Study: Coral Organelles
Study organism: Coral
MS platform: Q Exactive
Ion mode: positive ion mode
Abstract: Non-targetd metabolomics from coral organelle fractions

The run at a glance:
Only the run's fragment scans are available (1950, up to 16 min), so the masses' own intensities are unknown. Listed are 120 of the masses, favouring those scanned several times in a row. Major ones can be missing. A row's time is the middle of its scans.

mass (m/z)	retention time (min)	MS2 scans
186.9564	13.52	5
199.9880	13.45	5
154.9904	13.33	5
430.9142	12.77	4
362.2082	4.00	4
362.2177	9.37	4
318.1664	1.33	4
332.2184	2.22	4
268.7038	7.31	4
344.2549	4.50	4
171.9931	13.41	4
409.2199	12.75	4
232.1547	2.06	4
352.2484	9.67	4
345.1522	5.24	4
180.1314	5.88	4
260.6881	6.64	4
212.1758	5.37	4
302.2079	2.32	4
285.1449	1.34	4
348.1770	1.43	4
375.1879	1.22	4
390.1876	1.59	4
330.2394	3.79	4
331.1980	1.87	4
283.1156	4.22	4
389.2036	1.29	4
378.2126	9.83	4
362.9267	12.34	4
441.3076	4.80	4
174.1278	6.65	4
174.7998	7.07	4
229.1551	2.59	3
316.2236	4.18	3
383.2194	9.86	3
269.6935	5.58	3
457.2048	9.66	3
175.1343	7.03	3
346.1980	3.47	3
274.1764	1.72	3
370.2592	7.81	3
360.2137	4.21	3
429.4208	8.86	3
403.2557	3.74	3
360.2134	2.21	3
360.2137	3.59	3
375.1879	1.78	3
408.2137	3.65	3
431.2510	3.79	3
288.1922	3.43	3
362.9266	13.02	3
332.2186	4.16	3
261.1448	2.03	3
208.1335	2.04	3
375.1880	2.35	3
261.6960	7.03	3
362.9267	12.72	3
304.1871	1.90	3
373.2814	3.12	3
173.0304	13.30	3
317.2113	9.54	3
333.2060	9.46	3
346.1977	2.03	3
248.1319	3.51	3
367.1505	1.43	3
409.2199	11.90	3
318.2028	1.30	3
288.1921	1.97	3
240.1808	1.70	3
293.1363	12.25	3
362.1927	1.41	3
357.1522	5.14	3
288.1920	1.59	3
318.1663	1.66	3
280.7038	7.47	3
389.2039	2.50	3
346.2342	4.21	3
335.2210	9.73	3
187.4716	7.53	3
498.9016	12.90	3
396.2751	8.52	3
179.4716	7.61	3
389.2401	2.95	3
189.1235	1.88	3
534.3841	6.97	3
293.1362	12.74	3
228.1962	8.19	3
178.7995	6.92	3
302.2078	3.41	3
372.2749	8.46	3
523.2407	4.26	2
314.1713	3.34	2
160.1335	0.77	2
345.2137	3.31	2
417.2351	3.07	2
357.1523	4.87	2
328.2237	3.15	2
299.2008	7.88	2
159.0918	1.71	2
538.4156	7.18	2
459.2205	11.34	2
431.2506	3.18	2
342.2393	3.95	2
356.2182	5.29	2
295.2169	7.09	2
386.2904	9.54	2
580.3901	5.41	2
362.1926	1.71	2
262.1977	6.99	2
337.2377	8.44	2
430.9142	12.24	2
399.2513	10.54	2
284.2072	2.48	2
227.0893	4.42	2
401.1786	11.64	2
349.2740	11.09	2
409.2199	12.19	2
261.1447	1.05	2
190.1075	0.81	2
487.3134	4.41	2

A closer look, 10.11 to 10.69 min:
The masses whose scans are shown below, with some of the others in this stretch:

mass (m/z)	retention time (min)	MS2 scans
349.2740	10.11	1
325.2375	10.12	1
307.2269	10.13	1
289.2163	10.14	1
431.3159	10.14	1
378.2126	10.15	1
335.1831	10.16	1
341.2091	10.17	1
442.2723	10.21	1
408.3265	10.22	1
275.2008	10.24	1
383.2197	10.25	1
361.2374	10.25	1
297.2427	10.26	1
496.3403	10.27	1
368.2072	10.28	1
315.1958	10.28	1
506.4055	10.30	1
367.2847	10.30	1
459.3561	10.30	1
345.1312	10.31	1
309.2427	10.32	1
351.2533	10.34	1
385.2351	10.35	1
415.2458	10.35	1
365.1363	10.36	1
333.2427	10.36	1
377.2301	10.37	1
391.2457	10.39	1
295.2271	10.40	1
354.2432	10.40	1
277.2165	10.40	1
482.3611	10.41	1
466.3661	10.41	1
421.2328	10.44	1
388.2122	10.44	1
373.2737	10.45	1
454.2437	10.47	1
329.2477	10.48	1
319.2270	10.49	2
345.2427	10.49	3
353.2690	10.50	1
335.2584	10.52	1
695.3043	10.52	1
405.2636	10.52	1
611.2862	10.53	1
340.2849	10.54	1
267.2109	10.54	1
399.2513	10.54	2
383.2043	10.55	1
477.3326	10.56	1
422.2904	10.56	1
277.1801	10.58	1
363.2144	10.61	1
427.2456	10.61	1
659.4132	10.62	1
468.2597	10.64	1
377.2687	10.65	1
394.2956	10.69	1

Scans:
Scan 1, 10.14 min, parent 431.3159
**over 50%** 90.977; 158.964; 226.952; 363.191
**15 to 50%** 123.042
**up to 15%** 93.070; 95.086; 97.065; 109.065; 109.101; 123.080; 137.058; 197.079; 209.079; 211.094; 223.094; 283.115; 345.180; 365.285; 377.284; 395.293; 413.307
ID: Tentative composition C27H43O4+. Much of the strong signal is not assigned to this ion.

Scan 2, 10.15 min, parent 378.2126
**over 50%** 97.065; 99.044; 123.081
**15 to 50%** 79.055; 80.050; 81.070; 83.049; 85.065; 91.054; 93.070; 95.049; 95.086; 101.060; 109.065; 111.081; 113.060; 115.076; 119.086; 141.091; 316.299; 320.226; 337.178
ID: The ion is C17H32NO8+.
Annotated peaks:
- 141.091 = C8H13O2+
- 123.081 = C8H11O+
- 119.086 = C9H11+
- 115.076 = C6H11O2+
- 113.060 = C6H9O2+
- 111.081 = C7H11O+
- 109.065 = C7H9O+
- 101.060 = C5H9O2+
- 99.044 = C5H7O2+
- 97.065 = C6H9O+
- 95.086 = C7H11+
- 95.049 = C6H7O+
- 93.070 = C7H9+
- 91.054 = C7H7+
- 85.065 = C5H9O+
- 83.049 = C5H7O+
- 81.070 = C6H9+
- 79.055 = C6H7+

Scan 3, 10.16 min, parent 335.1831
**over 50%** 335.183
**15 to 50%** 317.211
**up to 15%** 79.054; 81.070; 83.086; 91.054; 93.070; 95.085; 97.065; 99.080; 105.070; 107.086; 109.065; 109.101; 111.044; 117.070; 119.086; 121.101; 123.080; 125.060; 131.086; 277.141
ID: Tentative composition C17H28NaO5+. Another ion of the same compound would help confirm this.
Annotated peaks:
- 335.183 = C17H28NaO5+ (precursor)
- 277.141 = C14H22NaO4+
- 131.086 = C10H11+
- 125.060 = C7H9O2+
- 123.080 = C8H11O+
- 121.101 = C9H13+
- 119.086 = C9H11+
- 117.070 = C9H9+
- 111.044 = C6H7O2+
- 109.101 = C8H13+
- 109.065 = C7H9O+
- 107.086 = C8H11+
- 105.070 = C8H9+
- 99.080 = C6H11O+
- 97.065 = C6H9O+
- 95.085 = C7H11+
- 93.070 = C7H9+
- 91.054 = C7H7+
- 83.086 = C6H11+
- 81.070 = C6H9+
- 79.054 = C6H7+

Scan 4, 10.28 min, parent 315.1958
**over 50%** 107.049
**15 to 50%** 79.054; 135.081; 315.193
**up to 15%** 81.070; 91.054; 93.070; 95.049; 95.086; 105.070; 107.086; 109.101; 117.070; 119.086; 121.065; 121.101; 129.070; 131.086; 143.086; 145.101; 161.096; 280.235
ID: The ion is C20H27O3+.
Annotated peaks:
- 315.193 = C20H27O3+ (precursor)
- 161.096 = C11H13O+
- 145.101 = C11H13+
- 143.086 = C11H11+
- 135.081 = C9H11O+
- 131.086 = C10H11+
- 129.070 = C10H9+
- 121.101 = C9H13+
- 121.065 = C8H9O+
- 119.086 = C9H11+
- 117.070 = C9H9+
- 109.101 = C8H13+
- 107.086 = C8H11+
- 107.049 = C7H7O+
- 105.070 = C8H9+
- 95.086 = C7H11+
- 95.049 = C6H7O+
- 93.070 = C7H9+
- 91.054 = C7H7+
- 81.070 = C6H9+
- 79.054 = C6H7+

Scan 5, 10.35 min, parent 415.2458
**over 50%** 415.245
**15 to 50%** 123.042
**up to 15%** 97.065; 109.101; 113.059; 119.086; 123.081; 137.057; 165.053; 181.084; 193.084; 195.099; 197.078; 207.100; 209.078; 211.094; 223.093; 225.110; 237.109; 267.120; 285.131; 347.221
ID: C23H36NaO5+; most likely C23H36O5 as [M+Na]+. No structure assigned.
Annotated peaks:
- 415.245 = C23H36NaO5+ (precursor)
- 347.221 = C19H32NaO4+
- 267.120 = C12H20NaO5+
- 237.109 = C11H18NaO4+
- 225.110 = C10H18NaO4+
- 211.094 = C9H16NaO4+
- 209.078 = C9H14NaO4+
- 207.100 = C10H16NaO3+
- 197.078 = C8H14NaO4+
- 195.099 = C9H16NaO3+
- 193.084 = C9H14NaO3+
- 181.084 = C8H14NaO3+
- 165.053 = C7H10NaO3+
- 137.057 = C6H10NaO2+
- 123.081 = C8H11O+
- 123.042 = C5H8NaO2+
- 119.086 = C9H11+
- 113.059 = C6H9O2+
- 109.101 = C8H13+
- 97.065 = C6H9O+

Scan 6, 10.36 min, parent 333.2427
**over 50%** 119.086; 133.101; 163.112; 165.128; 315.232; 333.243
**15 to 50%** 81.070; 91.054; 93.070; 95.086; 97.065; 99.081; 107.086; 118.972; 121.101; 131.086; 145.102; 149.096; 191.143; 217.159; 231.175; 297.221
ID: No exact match. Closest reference: pregnenolone, CC(=O)C1CCC2C3CC=C4CC(O)CCC4(C)C3CCC12C ([M+H]+ 317.2475), shifted by +15.9949 (+O). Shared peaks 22, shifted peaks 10. Formula C21H32O3, [M+H]+. The formula is firmer than the structure.
Annotated peaks:
- 333.243 = C21H33O3+ (precursor)
- 315.232 = C21H31O2+
- 297.221 = C21H29O+
- 231.175 = C16H23O+
- 217.159 = C15H21O+
- 191.143 = C13H19O+
- 165.128 = C11H17O+
- 163.112 = C11H15O+
- 149.096 = C10H13O+
- 145.102 = C11H13+
- 133.101 = C10H13+
- 131.086 = C10H11+
- 121.101 = C9H13+
- 119.086 = C9H11+
- 107.086 = C8H11+
- 97.065 = C6H9O+
- 95.086 = C7H11+
- 93.070 = C7H9+
- 91.054 = C7H7+
- 81.070 = C6H9+

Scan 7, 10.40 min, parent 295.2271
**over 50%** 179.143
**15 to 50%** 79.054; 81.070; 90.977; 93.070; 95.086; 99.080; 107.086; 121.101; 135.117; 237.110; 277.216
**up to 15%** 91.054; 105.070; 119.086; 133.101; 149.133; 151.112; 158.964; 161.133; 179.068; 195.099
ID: C18H31O3+; most likely C18H30O3 as [M+H]+. No structure assigned.
Annotated peaks:
- 277.216 = C18H29O2+
- 179.143 = C12H19O+
- 161.133 = C12H17+
- 151.112 = C10H15O+
- 149.133 = C11H17+
- 135.117 = C10H15+
- 133.101 = C10H13+
- 121.101 = C9H13+
- 119.086 = C9H11+
- 107.086 = C8H11+
- 105.070 = C8H9+
- 99.080 = C6H11O+
- 95.086 = C7H11+
- 93.070 = C7H9+
- 91.054 = C7H7+
- 81.070 = C6H9+
- 79.054 = C6H7+

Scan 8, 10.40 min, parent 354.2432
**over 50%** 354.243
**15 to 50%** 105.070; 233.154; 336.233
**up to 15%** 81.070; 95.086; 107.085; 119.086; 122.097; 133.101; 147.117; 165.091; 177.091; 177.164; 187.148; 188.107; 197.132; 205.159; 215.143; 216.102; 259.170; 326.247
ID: Tentative composition C23H32NO2+.
Annotated peaks:
- 354.243 = C23H32NO2+ (precursor)
- 336.233 = C23H30NO+
- 326.247 = C22H32NO+
- 259.170 = C17H23O2+
- 233.154 = C15H21O2+
- 216.102 = C13H14NO2+
- 215.143 = C15H19O+
- 205.159 = C14H21O+
- 197.132 = C15H17+
- 188.107 = C12H14NO+
- 187.148 = C14H19+
- 177.164 = C13H21+
- 177.091 = C11H13O2+
- 165.091 = C10H13O2+
- 147.117 = C11H15+
- 133.101 = C10H13+
- 122.097 = C8H12N+
- 119.086 = C9H11+
- 107.085 = C8H11+
- 105.070 = C8H9+
- 95.086 = C7H11+
- 81.070 = C6H9+

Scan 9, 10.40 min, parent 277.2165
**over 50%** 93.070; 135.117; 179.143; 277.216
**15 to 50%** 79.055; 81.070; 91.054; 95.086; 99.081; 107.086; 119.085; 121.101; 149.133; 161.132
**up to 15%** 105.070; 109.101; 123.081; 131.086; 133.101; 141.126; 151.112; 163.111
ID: Elutes with scan 7, and together they fit one molecule, C18H30O3, as [M+H]+ there and [M+H-H2O]+ here. So this ion is probably C18H29O2+.
Annotated peaks:
- 277.216 = C18H29O2+ (precursor)
- 179.143 = C12H19O+
- 163.111 = C11H15O+
- 161.132 = C12H17+
- 151.112 = C10H15O+
- 149.133 = C11H17+
- 135.117 = C10H15+
- 133.101 = C10H13+
- 131.086 = C10H11+
- 123.081 = C8H11O+
- 121.101 = C9H13+
- 119.085 = C9H11+
- 109.101 = C8H13+
- 107.086 = C8H11+
- 105.070 = C8H9+
- 99.081 = C6H11O+
- 95.086 = C7H11+
- 93.070 = C7H9+
- 91.054 = C7H7+
- 81.070 = C6H9+
- 79.055 = C6H7+

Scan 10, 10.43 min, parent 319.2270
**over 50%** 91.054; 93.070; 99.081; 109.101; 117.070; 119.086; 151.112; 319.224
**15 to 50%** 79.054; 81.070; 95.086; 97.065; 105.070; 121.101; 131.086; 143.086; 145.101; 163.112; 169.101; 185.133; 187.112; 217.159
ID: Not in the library, but it fragments like 4-Androsten-11beta-ol-3,17-dione (CC12CC(O)C3C(CCC4=CC(=O)CCC43C)C1CCC2=O) offset by +16.0313 = +CH4. 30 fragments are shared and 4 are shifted. That gives C20H30O3 ([M+H]+). The link is tentative.
Annotated peaks:
- 319.224 = C20H31O3+ (precursor)
- 185.133 = C14H17+
- 169.101 = C13H13+
- 163.112 = C11H15O+
- 151.112 = C10H15O+
- 145.101 = C11H13+
- 143.086 = C11H11+
- 131.086 = C10H11+
- 121.101 = C9H13+
- 119.086 = C9H11+
- 117.070 = C9H9+
- 109.101 = C8H13+
- 105.070 = C8H9+
- 99.081 = C6H11O+
- 97.065 = C6H9O+
- 95.086 = C7H11+
- 93.070 = C7H9+
- 91.054 = C7H7+
- 81.070 = C6H9+
- 79.054 = C6H7+

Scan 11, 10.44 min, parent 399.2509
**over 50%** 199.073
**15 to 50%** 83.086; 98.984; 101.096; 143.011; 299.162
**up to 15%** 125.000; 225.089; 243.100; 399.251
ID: Tri(butoxyethyl)phosphate, C18H39O7P, [M+H]+, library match (level 2). SMILES C(COCCCC)OP(=O)(OCCOCCCC)OCCOCCCC.
Annotated peaks:
- 399.251 = C18H40O7P+ (precursor)
- 299.162 = C12H28O6P+
- 243.100 = C8H20O6P+
- 225.089 = C8H18O5P+
- 199.073 = C6H16O5P+
- 143.011 = C2H8O5P+
- 125.000 = C2H6O4P+
- 101.096 = C6H13O+
- 98.984 = H4O4P+
- 83.086 = C6H11+

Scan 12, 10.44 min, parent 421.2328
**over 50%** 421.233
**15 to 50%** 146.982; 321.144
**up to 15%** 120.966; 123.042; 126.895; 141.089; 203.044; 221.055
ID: C18H39NaO7P+; most likely C18H39O7P as [M+Na]+. No structure assigned.
Annotated peaks:
- 421.233 = C18H39NaO7P+ (precursor)
- 321.144 = C12H27NaO6P+
- 221.055 = C6H15NaO5P+
- 203.044 = C6H13NaO4P+
- 146.982 = C2H5NaO4P+
- 141.089 = C6H14NaO2+
Candidates for C18H39O7P [M+Na]+, with the chance of each:
- Tri(butoxyethyl)phosphate, CCCCOCCOP(=O)(OCCOCCCC)OCCOCCCC 0.17
- none of these 0.83

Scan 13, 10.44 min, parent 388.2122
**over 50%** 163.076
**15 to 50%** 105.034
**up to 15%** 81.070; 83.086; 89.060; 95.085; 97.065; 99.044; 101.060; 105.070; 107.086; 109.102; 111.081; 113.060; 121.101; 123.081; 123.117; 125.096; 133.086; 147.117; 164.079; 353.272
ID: The ion is C22H30NO5+.
Annotated peaks:
- 163.076 = C10H11O2+
- 147.117 = C11H15+
- 125.096 = C8H13O+
- 123.117 = C9H15+
- 123.081 = C8H11O+
- 121.101 = C9H13+
- 113.060 = C6H9O2+
- 111.081 = C7H11O+
- 109.102 = C8H13+
- 107.086 = C8H11+
- 105.070 = C8H9+
- 105.034 = C7H5O+
- 101.060 = C5H9O2+
- 99.044 = C5H7O2+
- 97.065 = C6H9O+
- 95.085 = C7H11+
- 83.086 = C6H11+
- 81.070 = C6H9+

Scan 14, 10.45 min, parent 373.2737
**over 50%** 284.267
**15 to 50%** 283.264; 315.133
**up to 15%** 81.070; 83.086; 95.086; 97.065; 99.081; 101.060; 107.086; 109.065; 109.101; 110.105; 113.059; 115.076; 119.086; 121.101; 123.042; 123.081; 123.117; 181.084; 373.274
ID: Fragments with one fitting formula: 123.081 C8H11O+, 121.101 C9H13+, 109.101 C8H13+, 109.065 C7H9O+, 97.065 C6H9O+, 95.086 C7H11+, 81.070 C6H9+. No confident formula. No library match.

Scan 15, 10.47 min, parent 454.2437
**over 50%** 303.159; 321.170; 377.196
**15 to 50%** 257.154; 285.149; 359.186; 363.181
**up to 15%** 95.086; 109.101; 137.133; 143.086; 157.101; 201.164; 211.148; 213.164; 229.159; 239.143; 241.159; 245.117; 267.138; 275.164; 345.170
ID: C23H36NO8+; most likely C23H32O8 as [M+NH4]+. No structure assigned. Likely class: Carboxylic acids and derivatives.
Annotated peaks:
- 377.196 = C21H29O6+
- 363.181 = C20H27O6+
- 359.186 = C21H27O5+
- 345.170 = C20H25O5+
- 321.170 = C18H25O5+
- 303.159 = C18H23O4+
- 275.164 = C17H23O3+
- 257.154 = C17H21O2+
- 241.159 = C17H21O+
- 239.143 = C17H19O+
- 229.159 = C16H21O+
- 213.164 = C16H21+
- 211.148 = C16H19+
- 143.086 = C11H11+
- 137.133 = C10H17+
- 109.101 = C8H13+
- 95.086 = C7H11+

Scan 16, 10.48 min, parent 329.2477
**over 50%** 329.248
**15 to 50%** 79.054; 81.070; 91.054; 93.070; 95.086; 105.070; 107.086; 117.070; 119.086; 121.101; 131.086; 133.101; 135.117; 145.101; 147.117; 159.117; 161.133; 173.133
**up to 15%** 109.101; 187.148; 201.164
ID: The ion is C22H33O2+.
Annotated peaks:
- 329.248 = C22H33O2+ (precursor)
- 201.164 = C15H21+
- 187.148 = C14H19+
- 173.133 = C13H17+
- 161.133 = C12H17+
- 159.117 = C12H15+
- 147.117 = C11H15+
- 145.101 = C11H13+
- 135.117 = C10H15+
- 133.101 = C10H13+
- 131.086 = C10H11+
- 121.101 = C9H13+
- 119.086 = C9H11+
- 117.070 = C9H9+
- 109.101 = C8H13+
- 107.086 = C8H11+
- 105.070 = C8H9+
- 95.086 = C7H11+
- 93.070 = C7H9+
- 91.054 = C7H7+
- 81.070 = C6H9+
- 79.054 = C6H7+

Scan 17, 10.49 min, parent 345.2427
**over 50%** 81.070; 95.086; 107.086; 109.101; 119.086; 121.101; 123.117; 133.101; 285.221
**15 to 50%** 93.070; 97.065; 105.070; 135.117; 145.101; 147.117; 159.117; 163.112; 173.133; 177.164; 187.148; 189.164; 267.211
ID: The ion is C22H33O3+.
Annotated peaks:
- 285.221 = C20H29O+
- 267.211 = C20H27+
- 189.164 = C14H21+
- 187.148 = C14H19+
- 177.164 = C13H21+
- 173.133 = C13H17+
- 163.112 = C11H15O+
- 159.117 = C12H15+
- 147.117 = C11H15+
- 145.101 = C11H13+
- 135.117 = C10H15+
- 133.101 = C10H13+
- 123.117 = C9H15+
- 121.101 = C9H13+
- 119.086 = C9H11+
- 109.101 = C8H13+
- 107.086 = C8H11+
- 105.070 = C8H9+
- 97.065 = C6H9O+
- 95.086 = C7H11+
- 93.070 = C7H9+
- 81.070 = C6H9+

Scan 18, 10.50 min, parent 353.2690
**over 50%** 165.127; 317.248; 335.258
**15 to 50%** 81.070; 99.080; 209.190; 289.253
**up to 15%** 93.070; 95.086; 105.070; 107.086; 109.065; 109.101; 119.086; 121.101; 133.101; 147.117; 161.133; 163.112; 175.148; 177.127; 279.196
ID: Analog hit: FA 18:2;O | [M+H]+ | delta +56.0262 | +C3H4O. 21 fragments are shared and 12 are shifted. Likely C21H36O4, observed as [M+H]+. Treat the relationship as a lead only.
Annotated peaks:
- 335.258 = C21H35O3+
- 317.248 = C21H33O2+
- 289.253 = C20H33O+
- 279.196 = C17H27O3+
- 177.127 = C12H17O+
- 175.148 = C13H19+
- 165.127 = C11H17O+
- 163.112 = C11H15O+
- 161.133 = C12H17+
- 147.117 = C11H15+
- 133.101 = C10H13+
- 121.101 = C9H13+
- 119.086 = C9H11+
- 109.101 = C8H13+
- 107.086 = C8H11+
- 105.070 = C8H9+
- 99.080 = C6H11O+
- 95.086 = C7H11+
- 93.070 = C7H9+
- 81.070 = C6H9+

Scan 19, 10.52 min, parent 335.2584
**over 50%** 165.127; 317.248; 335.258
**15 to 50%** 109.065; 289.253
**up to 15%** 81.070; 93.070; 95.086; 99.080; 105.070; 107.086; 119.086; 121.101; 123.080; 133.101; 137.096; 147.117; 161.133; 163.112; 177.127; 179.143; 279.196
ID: Comes out with scan 18, and the two masses fit one molecule, C21H36O4, as [M+H]+ there and [M+H-H2O]+ here. The ion is then C21H35O3+.
Annotated peaks:
- 335.258 = C21H35O3+ (precursor)
- 317.248 = C21H33O2+
- 289.253 = C20H33O+
- 179.143 = C12H19O+
- 177.127 = C12H17O+
- 165.127 = C11H17O+
- 163.112 = C11H15O+
- 161.133 = C12H17+
- 147.117 = C11H15+
- 137.096 = C9H13O+
- 133.101 = C10H13+
- 123.080 = C8H11O+
- 121.101 = C9H13+
- 119.086 = C9H11+
- 109.065 = C7H9O+
- 107.086 = C8H11+
- 105.070 = C8H9+
- 95.086 = C7H11+
- 93.070 = C7H9+
- 81.070 = C6H9+

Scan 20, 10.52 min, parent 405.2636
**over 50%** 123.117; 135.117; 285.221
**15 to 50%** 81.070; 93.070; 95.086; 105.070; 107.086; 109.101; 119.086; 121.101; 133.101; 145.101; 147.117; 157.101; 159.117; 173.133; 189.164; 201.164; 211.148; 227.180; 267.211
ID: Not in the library, but it fragments like 5-[5-(acetyloxymethyl)-1,2,4a-trimethyl-7-oxo-3,4,8,8a-tetrahydro-2H-naphthalen-1-yl]-3-methylpentanoic acid (CC(=O)OCC1=CC(=O)CC2C1(C)CCC(C)C2(C)CCC(C)CC(=O)O) offset by +26.0157 = +C2H2. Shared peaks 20, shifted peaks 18. Ion C24H37O5+, neutral C24H36O5. Most simply C2H2 more (two carbons and a double bond), position undetermined. The formula is firmer than the structure.
Annotated peaks:
- 285.221 = C20H29O+
- 267.211 = C20H27+
- 211.148 = C16H19+
- 201.164 = C15H21+
- 173.133 = C13H17+
- 159.117 = C12H15+
- 157.101 = C12H13+
- 147.117 = C11H15+
- 145.101 = C11H13+
- 135.117 = C10H15+
- 133.101 = C10H13+
- 123.117 = C9H15+
- 121.101 = C9H13+
- 119.086 = C9H11+
- 109.101 = C8H13+
- 107.086 = C8H11+
- 105.070 = C8H9+
- 95.086 = C7H11+
- 93.070 = C7H9+
- 81.070 = C6H9+

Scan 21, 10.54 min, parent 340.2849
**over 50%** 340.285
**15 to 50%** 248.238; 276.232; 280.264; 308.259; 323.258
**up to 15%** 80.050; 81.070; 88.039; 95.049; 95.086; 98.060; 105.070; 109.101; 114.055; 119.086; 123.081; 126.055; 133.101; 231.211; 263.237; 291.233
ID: The ion is C20H38NO3+.
Annotated peaks:
- 340.285 = C20H38NO3+ (precursor)
- 323.258 = C20H35O3+
- 308.259 = C19H34NO2+
- 291.233 = C19H31O2+
- 280.264 = C18H34NO+
- 276.232 = C18H30NO+
- 263.237 = C18H31O+
- 248.238 = C17H30N+
- 231.211 = C17H27+
- 133.101 = C10H13+
- 126.055 = C6H8NO2+
- 123.081 = C8H11O+
- 119.086 = C9H11+
- 114.055 = C5H8NO2+
- 109.101 = C8H13+
- 105.070 = C8H9+
- 98.060 = C5H8NO+
- 95.086 = C7H11+
- 95.049 = C6H7O+
- 88.039 = C3H6NO2+
- 81.070 = C6H9+
- 80.050 = C5H6N+

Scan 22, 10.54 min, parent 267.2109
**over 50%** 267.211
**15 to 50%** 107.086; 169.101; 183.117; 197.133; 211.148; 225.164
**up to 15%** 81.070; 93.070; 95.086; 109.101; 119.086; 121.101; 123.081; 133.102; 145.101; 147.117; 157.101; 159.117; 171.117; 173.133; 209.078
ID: The ion is C20H27+.
Annotated peaks:
- 267.211 = C20H27+ (precursor)
- 225.164 = C17H21+
- 211.148 = C16H19+
- 197.133 = C15H17+
- 183.117 = C14H15+
- 173.133 = C13H17+
- 171.117 = C13H15+
- 169.101 = C13H13+
- 159.117 = C12H15+
- 157.101 = C12H13+
- 147.117 = C11H15+
- 145.101 = C11H13+
- 133.102 = C10H13+
- 121.101 = C9H13+
- 119.086 = C9H11+
- 109.101 = C8H13+
- 107.086 = C8H11+
- 95.086 = C7H11+
- 93.070 = C7H9+
- 81.070 = C6H9+

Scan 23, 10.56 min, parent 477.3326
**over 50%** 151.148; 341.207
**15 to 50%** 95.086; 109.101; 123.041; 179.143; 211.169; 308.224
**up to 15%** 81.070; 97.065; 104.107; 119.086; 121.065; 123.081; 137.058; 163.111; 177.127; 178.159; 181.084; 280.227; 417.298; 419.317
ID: Candidate ion formulas, none certain: C27H45N2O5+, score 0.59. Under C27H45N2O5+: peaks explained: 419.317 C26H43O4+, 341.207 C17H29N2O5+, 280.227 C17H30NO2+, 211.169 C13H23O2+, 179.143 C12H19O+, 178.159 C12H20N+, 177.127 C12H17O+, 163.111 C11H15O+, 151.148 C11H19+, 123.081 C8H11O+, 121.065 C8H9O+, 119.086 C9H11+, 109.101 C8H13+, 104.107 C5H14NO+, 97.065 C6H9O+, 95.086 C7H11+, 81.070 C6H9+. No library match.

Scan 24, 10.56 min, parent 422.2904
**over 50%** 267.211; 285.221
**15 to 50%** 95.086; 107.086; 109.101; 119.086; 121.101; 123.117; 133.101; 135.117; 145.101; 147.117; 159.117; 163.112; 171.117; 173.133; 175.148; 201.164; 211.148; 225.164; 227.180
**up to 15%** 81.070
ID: C24H40NO5+; most likely C24H36O5 as [M+NH4]+. No structure assigned.
Annotated peaks:
- 285.221 = C20H29O+
- 227.180 = C17H23+
- 225.164 = C17H21+
- 211.148 = C16H19+
- 201.164 = C15H21+
- 175.148 = C13H19+
- 173.133 = C13H17+
- 171.117 = C13H15+
- 163.112 = C11H15O+
- 159.117 = C12H15+
- 147.117 = C11H15+
- 145.101 = C11H13+
- 135.117 = C10H15+
- 133.101 = C10H13+
- 123.117 = C9H15+
- 121.101 = C9H13+
- 119.086 = C9H11+
- 109.101 = C8H13+
- 107.086 = C8H11+
- 95.086 = C7H11+
- 81.070 = C6H9+

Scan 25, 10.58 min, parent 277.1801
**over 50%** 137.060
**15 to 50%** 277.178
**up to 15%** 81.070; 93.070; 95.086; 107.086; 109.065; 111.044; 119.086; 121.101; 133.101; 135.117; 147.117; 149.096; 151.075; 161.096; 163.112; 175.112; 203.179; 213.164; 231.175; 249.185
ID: The ion is C17H25O3+.
Annotated peaks:
- 277.178 = C17H25O3+ (precursor)
- 249.185 = C16H25O2+
- 231.175 = C16H23O+
- 203.179 = C15H23+
- 175.112 = C12H15O+
- 161.096 = C11H13O+
- 147.117 = C11H15+
- 137.060 = C8H9O2+
- 135.117 = C10H15+
- 121.101 = C9H13+
- 111.044 = C6H7O2+
- 109.065 = C7H9O+
- 95.086 = C7H11+
- 81.070 = C6H9+

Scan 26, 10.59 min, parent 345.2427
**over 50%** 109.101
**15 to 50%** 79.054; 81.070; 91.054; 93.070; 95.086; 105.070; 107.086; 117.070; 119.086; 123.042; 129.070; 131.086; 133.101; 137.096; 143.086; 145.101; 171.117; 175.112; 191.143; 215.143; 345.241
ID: The ion is C22H33O3+.
Annotated peaks:
- 345.241 = C22H33O3+ (precursor)
- 215.143 = C15H19O+
- 191.143 = C13H19O+
- 175.112 = C12H15O+
- 171.117 = C13H15+
- 145.101 = C11H13+
- 143.086 = C11H11+
- 137.096 = C9H13O+
- 133.101 = C10H13+
- 131.086 = C10H11+
- 129.070 = C10H9+
- 119.086 = C9H11+
- 117.070 = C9H9+
- 109.101 = C8H13+
- 107.086 = C8H11+
- 105.070 = C8H9+
- 95.086 = C7H11+
- 93.070 = C7H9+
- 91.054 = C7H7+
- 81.070 = C6H9+
- 79.054 = C6H7+

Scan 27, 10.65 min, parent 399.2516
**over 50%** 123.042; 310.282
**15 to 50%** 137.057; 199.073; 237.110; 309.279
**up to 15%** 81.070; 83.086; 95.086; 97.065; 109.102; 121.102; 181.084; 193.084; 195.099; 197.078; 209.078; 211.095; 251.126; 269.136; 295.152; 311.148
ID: Tentative composition C18H40O7P+. This scan alone may not settle the call.

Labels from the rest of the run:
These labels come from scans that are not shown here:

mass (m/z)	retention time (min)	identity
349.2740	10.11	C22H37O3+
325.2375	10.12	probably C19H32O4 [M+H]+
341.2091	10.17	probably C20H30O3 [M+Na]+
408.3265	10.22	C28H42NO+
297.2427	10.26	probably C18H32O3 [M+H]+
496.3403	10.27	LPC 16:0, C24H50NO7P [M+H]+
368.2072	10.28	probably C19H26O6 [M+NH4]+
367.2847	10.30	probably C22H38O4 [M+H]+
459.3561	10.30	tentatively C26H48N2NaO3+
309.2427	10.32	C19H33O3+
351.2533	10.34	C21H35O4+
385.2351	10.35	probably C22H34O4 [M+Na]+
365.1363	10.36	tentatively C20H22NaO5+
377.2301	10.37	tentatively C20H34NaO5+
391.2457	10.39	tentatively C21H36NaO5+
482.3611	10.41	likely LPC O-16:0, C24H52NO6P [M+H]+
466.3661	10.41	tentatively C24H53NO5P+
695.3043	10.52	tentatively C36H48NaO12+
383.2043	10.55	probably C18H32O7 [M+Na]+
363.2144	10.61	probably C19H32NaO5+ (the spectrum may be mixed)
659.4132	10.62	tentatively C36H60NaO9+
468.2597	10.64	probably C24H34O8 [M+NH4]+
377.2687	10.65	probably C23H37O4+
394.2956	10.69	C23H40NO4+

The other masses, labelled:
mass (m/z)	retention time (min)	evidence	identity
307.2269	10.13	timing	probably [M+H-H2O]+ of the molecule that gives 325.2375 (C19H32O4)
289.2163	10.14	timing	probably [M+H-2H2O]+ of the molecule that gives 325.2375 (C19H32O4)
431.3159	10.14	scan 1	tentatively C27H43O4+ (the spectrum may be mixed)
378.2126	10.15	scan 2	C17H32NO8+
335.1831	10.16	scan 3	tentatively C17H28NaO5+
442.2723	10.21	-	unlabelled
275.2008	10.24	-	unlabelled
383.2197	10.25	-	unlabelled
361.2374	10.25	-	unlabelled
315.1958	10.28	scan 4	C20H27O3+
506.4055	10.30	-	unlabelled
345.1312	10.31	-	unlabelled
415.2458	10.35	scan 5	probably C23H36O5 [M+Na]+
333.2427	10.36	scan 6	probably C21H32O3 [M+H]+
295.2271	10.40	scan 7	probably C18H30O3 [M+H]+
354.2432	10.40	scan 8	tentatively C23H32NO2+
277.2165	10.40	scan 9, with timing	probably [M+H-H2O]+ of the molecule that gives 295.2271 (C18H30O3)
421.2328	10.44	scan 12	probably C18H39O7P [M+Na]+
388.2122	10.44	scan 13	C22H30NO5+
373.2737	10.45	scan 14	unlabelled
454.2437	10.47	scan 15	probably C23H32O8 [M+NH4]+
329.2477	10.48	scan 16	C22H33O2+
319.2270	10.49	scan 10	probably C20H30O3 [M+H]+
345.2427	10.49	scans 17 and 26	C22H33O3+
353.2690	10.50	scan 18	probably C21H36O4 [M+H]+
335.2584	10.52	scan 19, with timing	probably [M+H-H2O]+ of the molecule that gives 353.2690 (C21H36O4)
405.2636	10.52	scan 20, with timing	probably [M+H]+ of the molecule that gives 422.2904 (C24H36O5)
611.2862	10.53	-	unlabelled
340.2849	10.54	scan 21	C20H38NO3+
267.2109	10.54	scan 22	C20H27+
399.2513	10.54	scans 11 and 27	putatively Tri(butoxyethyl)phosphate, C18H39O7P [M+H]+, usually a lab contaminant
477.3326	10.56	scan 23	unlabelled
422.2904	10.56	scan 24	probably C24H36O5 [M+NH4]+
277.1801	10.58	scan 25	C17H25O3+
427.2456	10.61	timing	probably [M+Na]+ of the molecule that gives 422.2904 (C24H36O5)

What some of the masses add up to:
- At 10.12 min, 3 masses probably come from one molecule, C19H32O4: 325.2375 [M+H]+, 307.2269 [M+H-H2O]+ and 289.2163 [M+H-2H2O]+.
- At 10.40 min, 2 masses probably come from one molecule, C18H30O3: 295.2271 [M+H]+ and 277.2165 [M+H-H2O]+.
- At 10.50 min, 2 masses probably come from one molecule, C21H36O4: 353.2690 [M+H]+ and 335.2584 [M+H-H2O]+.
- At 10.56 min, 3 masses probably come from one molecule, C24H36O5: 422.2904 [M+NH4]+, 405.2636 [M+H]+ and 427.2456 [M+Na]+.